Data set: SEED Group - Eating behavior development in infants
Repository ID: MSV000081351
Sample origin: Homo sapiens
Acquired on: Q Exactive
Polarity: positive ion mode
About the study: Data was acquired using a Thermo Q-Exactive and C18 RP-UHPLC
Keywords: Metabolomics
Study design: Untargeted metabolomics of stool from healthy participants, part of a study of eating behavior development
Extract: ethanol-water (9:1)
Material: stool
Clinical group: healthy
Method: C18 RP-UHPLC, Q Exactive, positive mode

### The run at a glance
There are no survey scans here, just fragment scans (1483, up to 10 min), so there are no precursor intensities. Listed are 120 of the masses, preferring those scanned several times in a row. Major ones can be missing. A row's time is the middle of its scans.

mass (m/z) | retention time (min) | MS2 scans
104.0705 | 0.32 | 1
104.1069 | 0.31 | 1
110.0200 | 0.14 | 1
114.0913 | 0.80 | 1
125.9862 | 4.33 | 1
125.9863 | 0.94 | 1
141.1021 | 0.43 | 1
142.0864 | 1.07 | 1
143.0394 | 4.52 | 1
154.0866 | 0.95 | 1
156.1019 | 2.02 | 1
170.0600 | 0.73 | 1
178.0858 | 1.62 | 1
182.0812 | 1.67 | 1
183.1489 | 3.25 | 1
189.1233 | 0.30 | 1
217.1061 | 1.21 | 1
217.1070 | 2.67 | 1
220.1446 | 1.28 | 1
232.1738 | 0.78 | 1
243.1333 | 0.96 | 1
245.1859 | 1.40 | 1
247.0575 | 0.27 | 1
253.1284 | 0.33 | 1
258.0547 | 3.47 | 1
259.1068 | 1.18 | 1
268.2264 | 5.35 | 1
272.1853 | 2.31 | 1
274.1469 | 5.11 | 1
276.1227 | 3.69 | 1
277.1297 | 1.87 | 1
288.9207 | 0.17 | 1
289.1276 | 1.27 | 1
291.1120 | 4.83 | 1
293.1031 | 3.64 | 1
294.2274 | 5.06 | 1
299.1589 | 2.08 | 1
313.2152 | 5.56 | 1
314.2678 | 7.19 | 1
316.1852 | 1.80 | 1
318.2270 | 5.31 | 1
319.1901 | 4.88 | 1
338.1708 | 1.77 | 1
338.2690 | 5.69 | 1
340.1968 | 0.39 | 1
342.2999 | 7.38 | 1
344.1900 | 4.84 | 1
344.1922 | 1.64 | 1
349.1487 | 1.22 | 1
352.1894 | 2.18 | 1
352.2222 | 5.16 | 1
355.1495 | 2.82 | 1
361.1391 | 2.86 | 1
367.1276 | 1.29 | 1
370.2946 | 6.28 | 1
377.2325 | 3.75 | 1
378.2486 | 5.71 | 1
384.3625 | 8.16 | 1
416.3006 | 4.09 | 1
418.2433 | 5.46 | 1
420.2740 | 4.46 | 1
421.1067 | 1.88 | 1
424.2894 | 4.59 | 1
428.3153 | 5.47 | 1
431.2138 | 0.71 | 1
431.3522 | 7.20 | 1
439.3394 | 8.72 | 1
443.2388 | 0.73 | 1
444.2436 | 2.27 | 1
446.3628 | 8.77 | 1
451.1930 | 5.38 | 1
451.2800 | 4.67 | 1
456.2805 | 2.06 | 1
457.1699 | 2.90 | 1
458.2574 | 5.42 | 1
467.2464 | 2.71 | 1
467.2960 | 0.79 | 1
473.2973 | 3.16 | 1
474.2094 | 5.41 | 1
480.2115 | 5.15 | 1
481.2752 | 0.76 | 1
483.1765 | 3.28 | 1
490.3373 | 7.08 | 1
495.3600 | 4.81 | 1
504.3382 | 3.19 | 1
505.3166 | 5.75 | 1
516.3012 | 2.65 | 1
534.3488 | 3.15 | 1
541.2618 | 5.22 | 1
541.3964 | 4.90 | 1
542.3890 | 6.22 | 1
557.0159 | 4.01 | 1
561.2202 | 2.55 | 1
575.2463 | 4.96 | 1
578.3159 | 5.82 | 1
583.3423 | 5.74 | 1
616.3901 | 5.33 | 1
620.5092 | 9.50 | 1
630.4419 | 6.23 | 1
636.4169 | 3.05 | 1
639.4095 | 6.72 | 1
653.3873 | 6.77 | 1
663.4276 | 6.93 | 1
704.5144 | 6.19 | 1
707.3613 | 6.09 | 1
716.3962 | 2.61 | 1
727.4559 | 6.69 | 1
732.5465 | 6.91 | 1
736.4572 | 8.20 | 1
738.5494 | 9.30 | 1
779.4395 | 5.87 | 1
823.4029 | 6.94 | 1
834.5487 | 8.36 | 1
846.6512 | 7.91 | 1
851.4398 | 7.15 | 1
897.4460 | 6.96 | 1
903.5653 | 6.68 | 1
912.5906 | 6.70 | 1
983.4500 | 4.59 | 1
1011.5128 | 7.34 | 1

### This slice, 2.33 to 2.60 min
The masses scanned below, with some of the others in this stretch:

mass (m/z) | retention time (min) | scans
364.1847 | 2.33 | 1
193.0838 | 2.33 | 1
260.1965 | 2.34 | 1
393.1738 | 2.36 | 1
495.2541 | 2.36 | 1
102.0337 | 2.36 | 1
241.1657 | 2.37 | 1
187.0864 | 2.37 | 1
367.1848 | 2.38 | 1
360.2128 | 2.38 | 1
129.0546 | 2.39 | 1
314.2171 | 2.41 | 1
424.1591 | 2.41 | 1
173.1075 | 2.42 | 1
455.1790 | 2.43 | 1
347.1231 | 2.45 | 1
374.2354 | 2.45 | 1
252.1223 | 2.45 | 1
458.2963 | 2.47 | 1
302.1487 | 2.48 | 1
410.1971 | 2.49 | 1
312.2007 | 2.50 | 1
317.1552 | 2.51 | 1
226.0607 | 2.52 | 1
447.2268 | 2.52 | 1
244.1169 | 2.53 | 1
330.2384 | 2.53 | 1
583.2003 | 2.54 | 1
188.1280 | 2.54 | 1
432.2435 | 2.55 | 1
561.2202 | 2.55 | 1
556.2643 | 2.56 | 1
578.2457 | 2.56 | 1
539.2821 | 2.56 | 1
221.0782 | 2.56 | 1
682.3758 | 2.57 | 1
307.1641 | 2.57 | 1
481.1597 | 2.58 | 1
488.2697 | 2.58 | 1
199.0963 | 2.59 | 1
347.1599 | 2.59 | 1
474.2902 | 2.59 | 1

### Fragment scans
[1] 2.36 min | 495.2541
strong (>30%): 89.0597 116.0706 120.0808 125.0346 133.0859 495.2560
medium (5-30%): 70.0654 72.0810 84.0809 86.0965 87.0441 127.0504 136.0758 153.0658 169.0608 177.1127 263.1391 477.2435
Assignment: Mass differences fit H2O to 477.2435. Tentative formulas, best first: C21H39N2O11+, score 0.66. Under C21H39N2O11+: peaks explained: 477.2435 C21H37N2O10+, 263.1391 C14H19N2O3+, 177.1127 C8H17O4+, 169.0608 C7H9N2O3+, 153.0658 C7H9N2O2+, 136.0758 C8H10NO+, 127.0504 C5H7N2O2+, 125.0346 C5H5N2O2+, 120.0808 C8H10N+, 116.0706 C5H10NO2+, 89.0597 C4H9O2+, 87.0441 C4H7O2+, 86.0965 C5H12N+, 84.0809 C5H10N+, 72.0810 C4H10N+, 70.0654 C4H8N+.

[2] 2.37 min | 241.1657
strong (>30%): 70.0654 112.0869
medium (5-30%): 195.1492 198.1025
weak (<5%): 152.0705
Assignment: Tentative formulas, best first: C11H21N4O2+, score 0.69. Under C11H21N4O2+: assigned product ions: 112.0869 C5H10N3+, 70.0654 C4H8N+.

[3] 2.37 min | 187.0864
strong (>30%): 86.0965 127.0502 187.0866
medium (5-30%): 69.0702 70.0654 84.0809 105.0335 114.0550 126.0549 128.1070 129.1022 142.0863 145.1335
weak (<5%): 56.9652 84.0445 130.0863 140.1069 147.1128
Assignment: Tentative composition C11H11N2O+. Another ion of the same compound would help confirm this.

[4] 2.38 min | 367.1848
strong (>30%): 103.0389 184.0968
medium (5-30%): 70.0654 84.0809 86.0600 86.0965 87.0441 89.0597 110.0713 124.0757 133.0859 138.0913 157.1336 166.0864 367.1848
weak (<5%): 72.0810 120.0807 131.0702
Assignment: The ion at 184.0968 would be the monomer if this is a proton-bound dimer. Fragments with one fitting formula: 157.1336 C8H17N2O+, 110.0713 C5H8N3+, 103.0389 C4H7O3+, 89.0597 C4H9O2+, 87.0441 C4H7O2+, 86.0965 C5H12N+, 86.0600 C4H8NO+, 84.0809 C5H10N+, 70.0654 C4H8N+. Possible markers: 89.0597 (polyethylene glycol unit). Tentative formulas, best first: C18H27N2O6+, score 0.13.

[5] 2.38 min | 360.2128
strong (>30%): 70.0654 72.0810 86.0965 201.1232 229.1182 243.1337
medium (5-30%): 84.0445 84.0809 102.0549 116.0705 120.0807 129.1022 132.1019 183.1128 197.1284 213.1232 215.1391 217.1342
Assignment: C16H30N3O6+; most likely C16H29N3O6 as [M+H]+. No structure assigned. Estimated probability 0.98.
Candidates for C16H29N3O6 [M+H]+, with the chance of each:
- Val-Glu-Ile, CCC(C)C(NC(=O)C(CCC(=O)O)NC(=O)C(N)C(C)C)C(=O)O: 0.07
- Glu-Val-Ile, CCC(C)C(NC(=O)C(NC(=O)C(N)CCC(=O)O)C(C)C)C(=O)O: 0.03
- not listed: 0.90
Annotated peaks:
- 70.0654 C4H8N+
- 72.0810 C4H10N+
- 84.0445 C4H6NO+
- 84.0809 C5H10N+
- 86.0965 C5H12N+
- 102.0549 C4H8NO2+
- 116.0705 C5H10NO2+
- 120.0807 C8H10N+
- 129.1022 C6H13N2O+
- 132.1019 C6H14NO2+
- 183.1128 C9H15N2O2+ loss of C7H15NO4
- 197.1284 C10H17N2O2+ loss of C6H13NO4
- 201.1232 C9H17N2O3+ loss of C7H13NO3
- 213.1232 C10H17N2O3+ loss of C6H13NO3
- 215.1391 C10H19N2O3+ loss of C6H11NO3
- 217.1342 C13H17N2O+
- 229.1182 C10H17N2O4+ loss of C6H13NO2
- 243.1337 C11H19N2O4+ loss of C5H11NO2

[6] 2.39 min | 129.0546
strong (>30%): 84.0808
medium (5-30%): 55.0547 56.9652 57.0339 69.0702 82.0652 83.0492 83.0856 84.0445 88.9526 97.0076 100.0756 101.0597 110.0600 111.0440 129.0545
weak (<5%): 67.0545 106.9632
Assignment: Mass differences fit CO to 101.0597, CH2O2 to 83.0492, C2H2O3 to 55.0547. Fragments with one fitting formula: 84.0445 C4H6NO+, 83.0492 C5H7O+, 69.0702 C5H9+, 57.0339 C3H5O+, 55.0547 C4H7+.

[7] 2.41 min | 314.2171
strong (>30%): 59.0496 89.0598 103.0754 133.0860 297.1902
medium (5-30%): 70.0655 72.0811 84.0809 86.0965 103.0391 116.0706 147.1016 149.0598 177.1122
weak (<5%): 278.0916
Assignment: [M+NH4]+ of C13H28O7, probably hexaethylene glycol monomethyl ether, COCCOCCOCCOCCOCCOCCO. Estimated probability 0.77.
Candidates for C13H28O7 [M+NH4]+, with the chance of each:
- hexaethylene glycol monomethyl ether, COCCOCCOCCOCCOCCOCCO: 0.77
- not listed: 0.23
Annotated peaks:
- 59.0496 C3H7O+
- 89.0598 C4H9O2+
- 103.0391 C4H7O3+
- 103.0754 C5H11O2+ from *CCOCCOC
- 147.1016 C7H15O3+ from *CCOCCOCCOC
- 149.0598 C9H9O2+
- 297.1902 C13H29O7+ loss of NH3

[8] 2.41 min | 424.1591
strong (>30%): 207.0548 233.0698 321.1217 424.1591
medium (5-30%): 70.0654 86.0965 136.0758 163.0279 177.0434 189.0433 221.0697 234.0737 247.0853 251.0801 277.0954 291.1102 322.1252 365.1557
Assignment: Fragments with one fitting formula: 136.0758 C8H10NO+, 86.0965 C5H12N+, 70.0654 C4H8N+. Possible markers: 136.0758 (tyrosine immonium), 86.0965 (leucine or isoleucine immonium), 70.0654 (proline immonium).

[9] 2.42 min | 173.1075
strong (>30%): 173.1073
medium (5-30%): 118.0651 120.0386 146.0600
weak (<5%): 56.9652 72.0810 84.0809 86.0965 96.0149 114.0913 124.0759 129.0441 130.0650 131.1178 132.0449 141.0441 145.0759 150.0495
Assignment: Tentative composition C11H13N2+.

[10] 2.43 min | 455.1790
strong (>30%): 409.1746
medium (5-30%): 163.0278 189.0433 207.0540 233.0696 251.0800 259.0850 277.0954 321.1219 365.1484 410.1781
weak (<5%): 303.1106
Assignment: Likely metal adduct ion. Estimated probability 0.56.

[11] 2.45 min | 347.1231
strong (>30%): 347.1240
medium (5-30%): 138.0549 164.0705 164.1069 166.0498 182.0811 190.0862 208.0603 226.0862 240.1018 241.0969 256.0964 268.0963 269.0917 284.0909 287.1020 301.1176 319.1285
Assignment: C17H19N2O6+; most likely C17H18N2O6 as [M+H]+. No structure assigned. Estimated probability 0.78.
Annotated peaks:
- 138.0549 C7H8NO2+
- 164.0705 C9H10NO2+ loss of C8H9NO4
- 164.1069 C10H14NO+ loss of C7H5NO5
- 166.0498 C8H8NO3+ loss of C9H11NO3
- 182.0811 C9H12NO3+ loss of C8H7NO3
- 190.0862 C11H12NO2+ loss of C6H7NO4
- 208.0603 C10H10NO4+ loss of C7H9NO2
- 226.0862 C14H12NO2+ loss of C3H7NO4
- 240.1018 C15H14NO2+ loss of C2H5NO4
- 241.0969 C14H13N2O2+ loss of C3H6O4
- 256.0964 C15H14NO3+ loss of C2H5NO3
- 268.0963 C16H14NO3+ loss of CH5NO3
- 269.0917 C15H13N2O3+ loss of C2H6O3
- 284.0909 C16H14NO4+ loss of CH5NO2
- 287.1020 C15H15N2O4+ loss of C2H4O2
- 301.1176 C16H17N2O4+ loss of CH2O2
- 319.1285 C16H19N2O5+ loss of CO
- 347.1240 precursor

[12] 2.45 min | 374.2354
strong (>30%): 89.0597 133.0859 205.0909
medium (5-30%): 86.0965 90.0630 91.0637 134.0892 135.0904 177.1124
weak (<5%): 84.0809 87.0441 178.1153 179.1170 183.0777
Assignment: Fragments with one fitting formula: 89.0597 C4H9O2+, 86.0965 C5H12N+. Possible markers: 89.0597 (polyethylene glycol unit). Tentative formulas, best first: C19H36NO4S+, score 0.32.

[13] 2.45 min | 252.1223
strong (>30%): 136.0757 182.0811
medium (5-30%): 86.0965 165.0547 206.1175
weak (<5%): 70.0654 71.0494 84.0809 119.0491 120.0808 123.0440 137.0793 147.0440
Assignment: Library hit: Tyr-C4:0; C13H17NO4; [M+H]+; N(C(=O)CCC)C(Cc1ccc(O)cc1)C(=O)O.
Annotated peaks:
- 71.0494 C4H7O+ from *C(=O)CCC
- 119.0491 C8H7O+ loss of C5H11NO3
- 120.0808 C8H10N+ phenylalanine immonium
- 123.0440 C7H7O2+ loss of C6H11NO2
- 136.0757 C8H10NO+ tyrosine immonium
- 147.0440 C9H7O2+ loss of C4H11NO2
- 165.0547 C9H9O3+ from *C(Cc1ccc(O)cc1)C(=O)O
- 182.0811 C9H12NO3+ from *NC(Cc1ccc(O)cc1)C(=O)O
- 206.1175 C12H16NO2+ loss of CH2O2

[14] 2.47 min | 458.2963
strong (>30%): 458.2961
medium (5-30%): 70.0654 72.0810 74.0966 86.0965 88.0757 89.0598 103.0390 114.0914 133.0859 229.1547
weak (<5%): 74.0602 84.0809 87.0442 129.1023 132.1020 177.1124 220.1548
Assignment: Tentative composition C20H44NO10+. Estimated probability 0.51.
Candidates for C20H43NO10 [M+H]+, with the chance of each:
- NCCOCCOCCOCCOCCOCCOCCOCCOCCOCCO: 0.11
- OCCOCCOCCOCCNCCOCCOCCOCCOCCOCCO: 0.07
- not listed: 0.82
Annotated peaks:
- 70.0654 C4H8N+
- 72.0810 C4H10N+
- 74.0602 C3H8NO+
- 74.0966 C4H12N+
- 84.0809 C5H10N+
- 86.0965 C5H12N+
- 87.0442 C4H7O2+
- 88.0757 C4H10NO+
- 89.0598 C4H9O2+
- 103.0390 C4H7O3+
- 114.0914 C6H12NO+
- 132.1020 C6H14NO2+
- 177.1124 C8H17O4+
- 220.1548 C10H22NO4+
- 458.2961 precursor

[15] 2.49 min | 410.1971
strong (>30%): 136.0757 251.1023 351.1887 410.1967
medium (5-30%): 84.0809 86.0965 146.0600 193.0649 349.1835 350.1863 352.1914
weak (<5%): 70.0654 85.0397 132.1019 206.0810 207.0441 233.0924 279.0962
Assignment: Fragments with one fitting formula: 136.0757 C8H10NO+, 132.1019 C6H14NO2+, 86.0965 C5H12N+, 85.0397 C3H5N2O+, 84.0809 C5H10N+, 70.0654 C4H8N+. Possible markers: 136.0757 (tyrosine immonium).

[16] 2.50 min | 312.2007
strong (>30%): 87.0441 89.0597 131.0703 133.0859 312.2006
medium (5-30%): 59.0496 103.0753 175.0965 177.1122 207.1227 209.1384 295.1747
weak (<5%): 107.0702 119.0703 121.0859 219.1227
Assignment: C13H30NO7+; most likely C13H26O7 as [M+NH4]+. No structure assigned. Estimated probability 0.80.
Candidates for C13H26O7 [M+NH4]+, with the chance of each:
- COCCOCCOCCOCCOCCC(=O)OC: 0.29
- OCCOCCOCCOCCOCCOCC1CO1: 0.04
- COCCOCCOCCOCCOCCOCC=O: 0.04
- not listed: 0.63
Annotated peaks:
- 59.0496 C3H7O+
- 87.0441 C4H7O2+
- 89.0597 C4H9O2+
- 103.0753 C5H11O2+
- 107.0702 C4H11O3+
- 119.0703 C5H11O3+ loss of C8H19NO4
- 121.0859 C5H13O3+ loss of C8H17NO4
- 131.0703 C6H11O3+
- 177.1122 C8H17O4+ loss of C5H13NO3
- 207.1227 C9H19O5+ loss of C4H11NO2
- 209.1384 C9H21O5+ loss of C4H9NO2
- 219.1227 C10H19O5+
- 295.1747 C13H27O7+ loss of NH3
- 312.2006 precursor

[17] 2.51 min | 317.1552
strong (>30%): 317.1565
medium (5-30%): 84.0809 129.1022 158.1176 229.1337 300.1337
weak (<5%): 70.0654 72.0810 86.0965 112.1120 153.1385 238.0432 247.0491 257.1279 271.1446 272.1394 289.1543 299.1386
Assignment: Comes out with scan 16, and together they fit one molecule, C13H26O7, as [M+NH4]+ there and [M+Na]+ here. Without that clue: Fragments with one fitting formula: 112.1120 C7H14N+, 86.0965 C5H12N+, 84.0809 C5H10N+, 72.0810 C4H10N+, 70.0654 C4H8N+. Possible markers: 86.0965 (leucine or isoleucine immonium), 84.0809 (lysine or pipecolate immonium), 70.0654 (proline immonium).

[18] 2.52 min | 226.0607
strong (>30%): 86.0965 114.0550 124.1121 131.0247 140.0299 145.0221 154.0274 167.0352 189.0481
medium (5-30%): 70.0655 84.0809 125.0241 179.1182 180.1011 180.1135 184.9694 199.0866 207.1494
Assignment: Fragments with one fitting formula: 114.0550 C5H8NO2+, 70.0655 C4H8N+. Possible markers: 70.0655 (proline immonium).

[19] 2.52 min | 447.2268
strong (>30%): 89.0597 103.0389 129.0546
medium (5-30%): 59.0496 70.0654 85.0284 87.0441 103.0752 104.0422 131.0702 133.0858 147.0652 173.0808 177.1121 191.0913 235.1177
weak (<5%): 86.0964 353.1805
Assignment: Fragments with one fitting formula: 103.0389 C4H7O3+, 89.0597 C4H9O2+, 87.0441 C4H7O2+, 85.0284 C4H5O2+, 70.0654 C4H8N+, 59.0496 C3H7O+. Possible markers: 89.0597 (polyethylene glycol unit). Tentative formulas, best first: C19H35N4O6S+, score 0.14.

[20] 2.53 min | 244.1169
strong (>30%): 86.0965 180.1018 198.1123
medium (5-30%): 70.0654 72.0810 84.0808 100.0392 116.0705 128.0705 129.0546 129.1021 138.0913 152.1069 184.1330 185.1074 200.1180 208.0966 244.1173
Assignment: Tentative composition C11H18NO5+. Estimated probability 0.58.
Annotated peaks:
- 70.0654 C4H8N+ loss of C7H10O5
- 72.0810 C4H10N+ loss of C7H8O5
- 84.0808 C5H10N+ loss of C6H8O5
- 86.0965 C5H12N+ loss of C6H6O5
- 100.0392 C4H6NO2+ loss of C7H12O3
- 116.0705 C5H10NO2+ loss of C6H8O3
- 128.0705 C6H10NO2+ loss of C5H8O3
- 129.0546 C6H9O3+ loss of C5H9NO2
- 138.0913 C8H12NO+ loss of C3H6O4
- 152.1069 C9H14NO+ loss of C2H4O4
- 180.1018 C10H14NO2+ loss of CH2O2 + H2O
- 198.1123 C10H16NO3+ loss of CH2O2
- 208.0966 C11H14NO3+ loss of 2 H2O
- 244.1173 precursor

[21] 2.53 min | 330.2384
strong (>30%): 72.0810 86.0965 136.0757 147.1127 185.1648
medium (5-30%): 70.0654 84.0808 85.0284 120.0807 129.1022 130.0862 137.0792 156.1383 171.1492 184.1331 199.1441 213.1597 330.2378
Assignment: C16H32N3O4+; most likely C16H31N3O4 as [M+H]+. No structure assigned. Estimated probability 0.93.
Candidates for C16H31N3O4 [M+H]+, with the chance of each:
- Leu-Val-Val, CC(C)CC(N)C(=O)NC(C(=O)NC(C(=O)O)C(C)C)C(C)C: 0.11
- Ile-Val-Val, CCC(C)C(N)C(=O)NC(C(=O)NC(C(=O)O)C(C)C)C(C)C: 0.05
- Val-Ile-Val, CCC(C)C(NC(=O)C(N)C(C)C)C(=O)NC(C(=O)O)C(C)C: 0.05
- Val-Leu-Val, CC(C)CC(NC(=O)C(N)C(C)C)C(=O)NC(C(=O)O)C(C)C: 0.03
- not listed: 0.76
Annotated peaks:
- 70.0654 C4H8N+
- 72.0810 C4H10N+
- 84.0808 C5H10N+
- 85.0284 C4H5O2+
- 86.0965 C5H12N+
- 120.0807 C8H10N+
- 129.1022 C6H13N2O+
- 130.0862 C6H12NO2+
- 136.0757 C8H10NO+
- 147.1127 C6H15N2O2+ loss of C10H17NO2
- 156.1383 C9H18NO+ loss of C7H14N2O3
- 171.1492 C9H19N2O+ loss of C7H13NO3
- 184.1331 C10H18NO2+ loss of C6H14N2O2
- 185.1648 C10H21N2O+ loss of C6H11NO3
- 199.1441 C10H19N2O2+ loss of C6H13NO2
- 213.1597 C11H21N2O2+ loss of C5H11NO2
- 330.2378 precursor

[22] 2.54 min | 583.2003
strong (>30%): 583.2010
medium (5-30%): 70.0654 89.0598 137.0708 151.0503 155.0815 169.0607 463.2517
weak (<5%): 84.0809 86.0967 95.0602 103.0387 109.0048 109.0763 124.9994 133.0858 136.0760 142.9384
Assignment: Fragments with one fitting formula: 169.0607 C7H9N2O3+, 136.0760 C8H10NO+, 109.0763 C6H9N2+, 103.0387 C4H7O3+, 95.0602 C5H7N2+, 89.0598 C4H9O2+, 86.0967 C5H12N+, 84.0809 C5H10N+, 70.0654 C4H8N+. Possible markers: 89.0598 (polyethylene glycol unit), 70.0654 (proline immonium).

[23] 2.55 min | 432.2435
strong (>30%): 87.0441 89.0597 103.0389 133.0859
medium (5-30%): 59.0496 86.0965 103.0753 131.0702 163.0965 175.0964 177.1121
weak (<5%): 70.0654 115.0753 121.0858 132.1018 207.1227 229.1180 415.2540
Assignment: Tentative composition C17H38NO11+. Estimated probability 0.69.
Annotated peaks:
- 59.0496 C3H7O+
- 87.0441 C4H7O2+
- 89.0597 C4H9O2+
- 103.0389 C4H7O3+
- 103.0753 C5H11O2+
- 121.0858 C5H13O3+
- 131.0702 C6H11O3+
- 163.0965 C7H15O4+
- 175.0964 C8H15O4+
- 177.1121 C8H17O4+
- 207.1227 C9H19O5+

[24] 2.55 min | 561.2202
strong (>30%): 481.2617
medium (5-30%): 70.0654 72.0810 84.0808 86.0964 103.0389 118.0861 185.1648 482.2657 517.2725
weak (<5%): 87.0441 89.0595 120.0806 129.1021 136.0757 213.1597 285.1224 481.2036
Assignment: Mass differences fit SO3 to 481.2617. Fragments with one fitting formula: 118.0861 C5H12NO2+, 103.0389 C4H7O3+, 86.0964 C5H12N+, 84.0808 C5H10N+, 72.0810 C4H10N+, 70.0654 C4H8N+. Possible markers: 86.0964 (leucine or isoleucine immonium).

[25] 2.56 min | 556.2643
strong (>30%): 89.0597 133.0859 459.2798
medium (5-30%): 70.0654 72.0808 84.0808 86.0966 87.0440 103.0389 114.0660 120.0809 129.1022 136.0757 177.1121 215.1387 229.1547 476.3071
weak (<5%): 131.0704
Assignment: Composition C20H46NO14S+; not identified further. Estimated probability 0.90.
Annotated peaks:
- 87.0440 C4H7O2+
- 89.0597 C4H9O2+
- 103.0389 C4H7O3+
- 177.1121 C8H17O4+
- 459.2798 C20H43O11+ loss of H3NO3S

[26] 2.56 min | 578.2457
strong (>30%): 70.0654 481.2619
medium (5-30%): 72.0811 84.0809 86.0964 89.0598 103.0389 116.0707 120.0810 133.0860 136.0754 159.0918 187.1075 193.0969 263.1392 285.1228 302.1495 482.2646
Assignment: Tentative composition C20H45NNaO14S+. Another ion of the same compound would help confirm this. Estimated probability 0.89.
Annotated peaks:
- 70.0654 C4H8N+
- 72.0811 C4H10N+
- 84.0809 C5H10N+
- 86.0964 C5H12N+
- 89.0598 C4H9O2+
- 103.0389 C4H7O3+
- 116.0707 C5H10NO2+
- 120.0810 C8H10N+
- 136.0754 C8H10NO+
- 481.2619 C20H42NaO11+ loss of H3NO3S

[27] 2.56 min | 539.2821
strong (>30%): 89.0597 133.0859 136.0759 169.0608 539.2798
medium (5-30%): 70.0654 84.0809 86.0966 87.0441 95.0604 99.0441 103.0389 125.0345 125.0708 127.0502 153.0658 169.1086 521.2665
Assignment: Fragments with one fitting formula: 169.0608 C7H9N2O3+, 136.0759 C8H10NO+, 127.0502 C5H7N2O2+, 125.0345 C5H5N2O2+, 103.0389 C4H7O3+, 99.0441 C5H7O2+, 95.0604 C5H7N2+, 89.0597 C4H9O2+, 87.0441 C4H7O2+, 86.0966 C5H12N+, 84.0809 C5H10N+, 70.0654 C4H8N+. Possible markers: 136.0759 (tyrosine immonium), 89.0597 (polyethylene glycol unit), 86.0966 (leucine or isoleucine immonium). Tentative formulas, best first: C24H39N6O8+, score 0.21.

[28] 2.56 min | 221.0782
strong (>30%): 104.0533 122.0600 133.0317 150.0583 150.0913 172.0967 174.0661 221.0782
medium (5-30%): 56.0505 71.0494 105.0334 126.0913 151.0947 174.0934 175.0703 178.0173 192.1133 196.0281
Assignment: Composition C10H14NaO4+; not identified further. Another ion of the same compound would help confirm this. Some main peaks are unassigned, so the spectrum may be mixed.

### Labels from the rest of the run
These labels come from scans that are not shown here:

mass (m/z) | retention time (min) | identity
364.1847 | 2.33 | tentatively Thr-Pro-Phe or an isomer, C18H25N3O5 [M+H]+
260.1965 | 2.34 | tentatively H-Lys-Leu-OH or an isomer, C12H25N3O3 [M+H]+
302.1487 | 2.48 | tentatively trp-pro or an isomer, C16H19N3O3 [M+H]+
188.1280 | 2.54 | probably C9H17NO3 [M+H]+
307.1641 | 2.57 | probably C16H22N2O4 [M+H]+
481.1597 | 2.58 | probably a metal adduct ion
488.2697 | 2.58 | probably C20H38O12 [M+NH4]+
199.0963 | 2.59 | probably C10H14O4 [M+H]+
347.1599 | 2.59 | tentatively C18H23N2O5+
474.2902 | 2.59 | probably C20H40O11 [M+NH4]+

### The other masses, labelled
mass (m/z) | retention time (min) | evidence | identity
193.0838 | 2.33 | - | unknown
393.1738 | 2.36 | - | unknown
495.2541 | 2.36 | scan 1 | unknown
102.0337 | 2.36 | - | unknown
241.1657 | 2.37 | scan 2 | unknown
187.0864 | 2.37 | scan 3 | tentatively C11H11N2O+
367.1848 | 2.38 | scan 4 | unknown
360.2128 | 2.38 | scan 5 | probably C16H29N3O6 [M+H]+
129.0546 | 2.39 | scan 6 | unknown
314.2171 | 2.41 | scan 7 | likely hexaethylene glycol monomethyl ether, C13H28O7 [M+NH4]+, usually a lab contaminant
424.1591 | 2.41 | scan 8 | unknown
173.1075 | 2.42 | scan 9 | tentatively C11H13N2+
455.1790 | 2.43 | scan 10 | probably a metal adduct ion
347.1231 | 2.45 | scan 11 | probably C17H18N2O6 [M+H]+
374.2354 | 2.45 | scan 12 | unknown
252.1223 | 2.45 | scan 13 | putatively Tyr-C4:0, C13H17NO4 [M+H]+
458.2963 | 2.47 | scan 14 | tentatively C20H44NO10+
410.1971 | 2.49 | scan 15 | unknown
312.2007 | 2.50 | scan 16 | probably C13H26O7 [M+NH4]+
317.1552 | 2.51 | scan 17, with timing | probably [M+Na]+ of the molecule that gives 312.2007 (C13H26O7)
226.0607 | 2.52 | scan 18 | unknown
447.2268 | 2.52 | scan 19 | unknown
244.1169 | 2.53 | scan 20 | tentatively C11H18NO5+
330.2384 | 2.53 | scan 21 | probably C16H31N3O4 [M+H]+
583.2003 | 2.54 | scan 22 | unknown
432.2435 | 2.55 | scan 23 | tentatively C17H38NO11+
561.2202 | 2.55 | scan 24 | unknown
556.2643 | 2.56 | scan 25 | C20H46NO14S+
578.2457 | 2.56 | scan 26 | tentatively C20H45NNaO14S+
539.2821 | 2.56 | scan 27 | unknown
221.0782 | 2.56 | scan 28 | probably C10H14NaO4+ (the spectrum may be mixed)
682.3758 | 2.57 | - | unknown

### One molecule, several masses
- At 2.50 min, 2 masses probably come from one molecule, C13H26O7: 312.2007 [M+NH4]+ and 317.1552 [M+Na]+.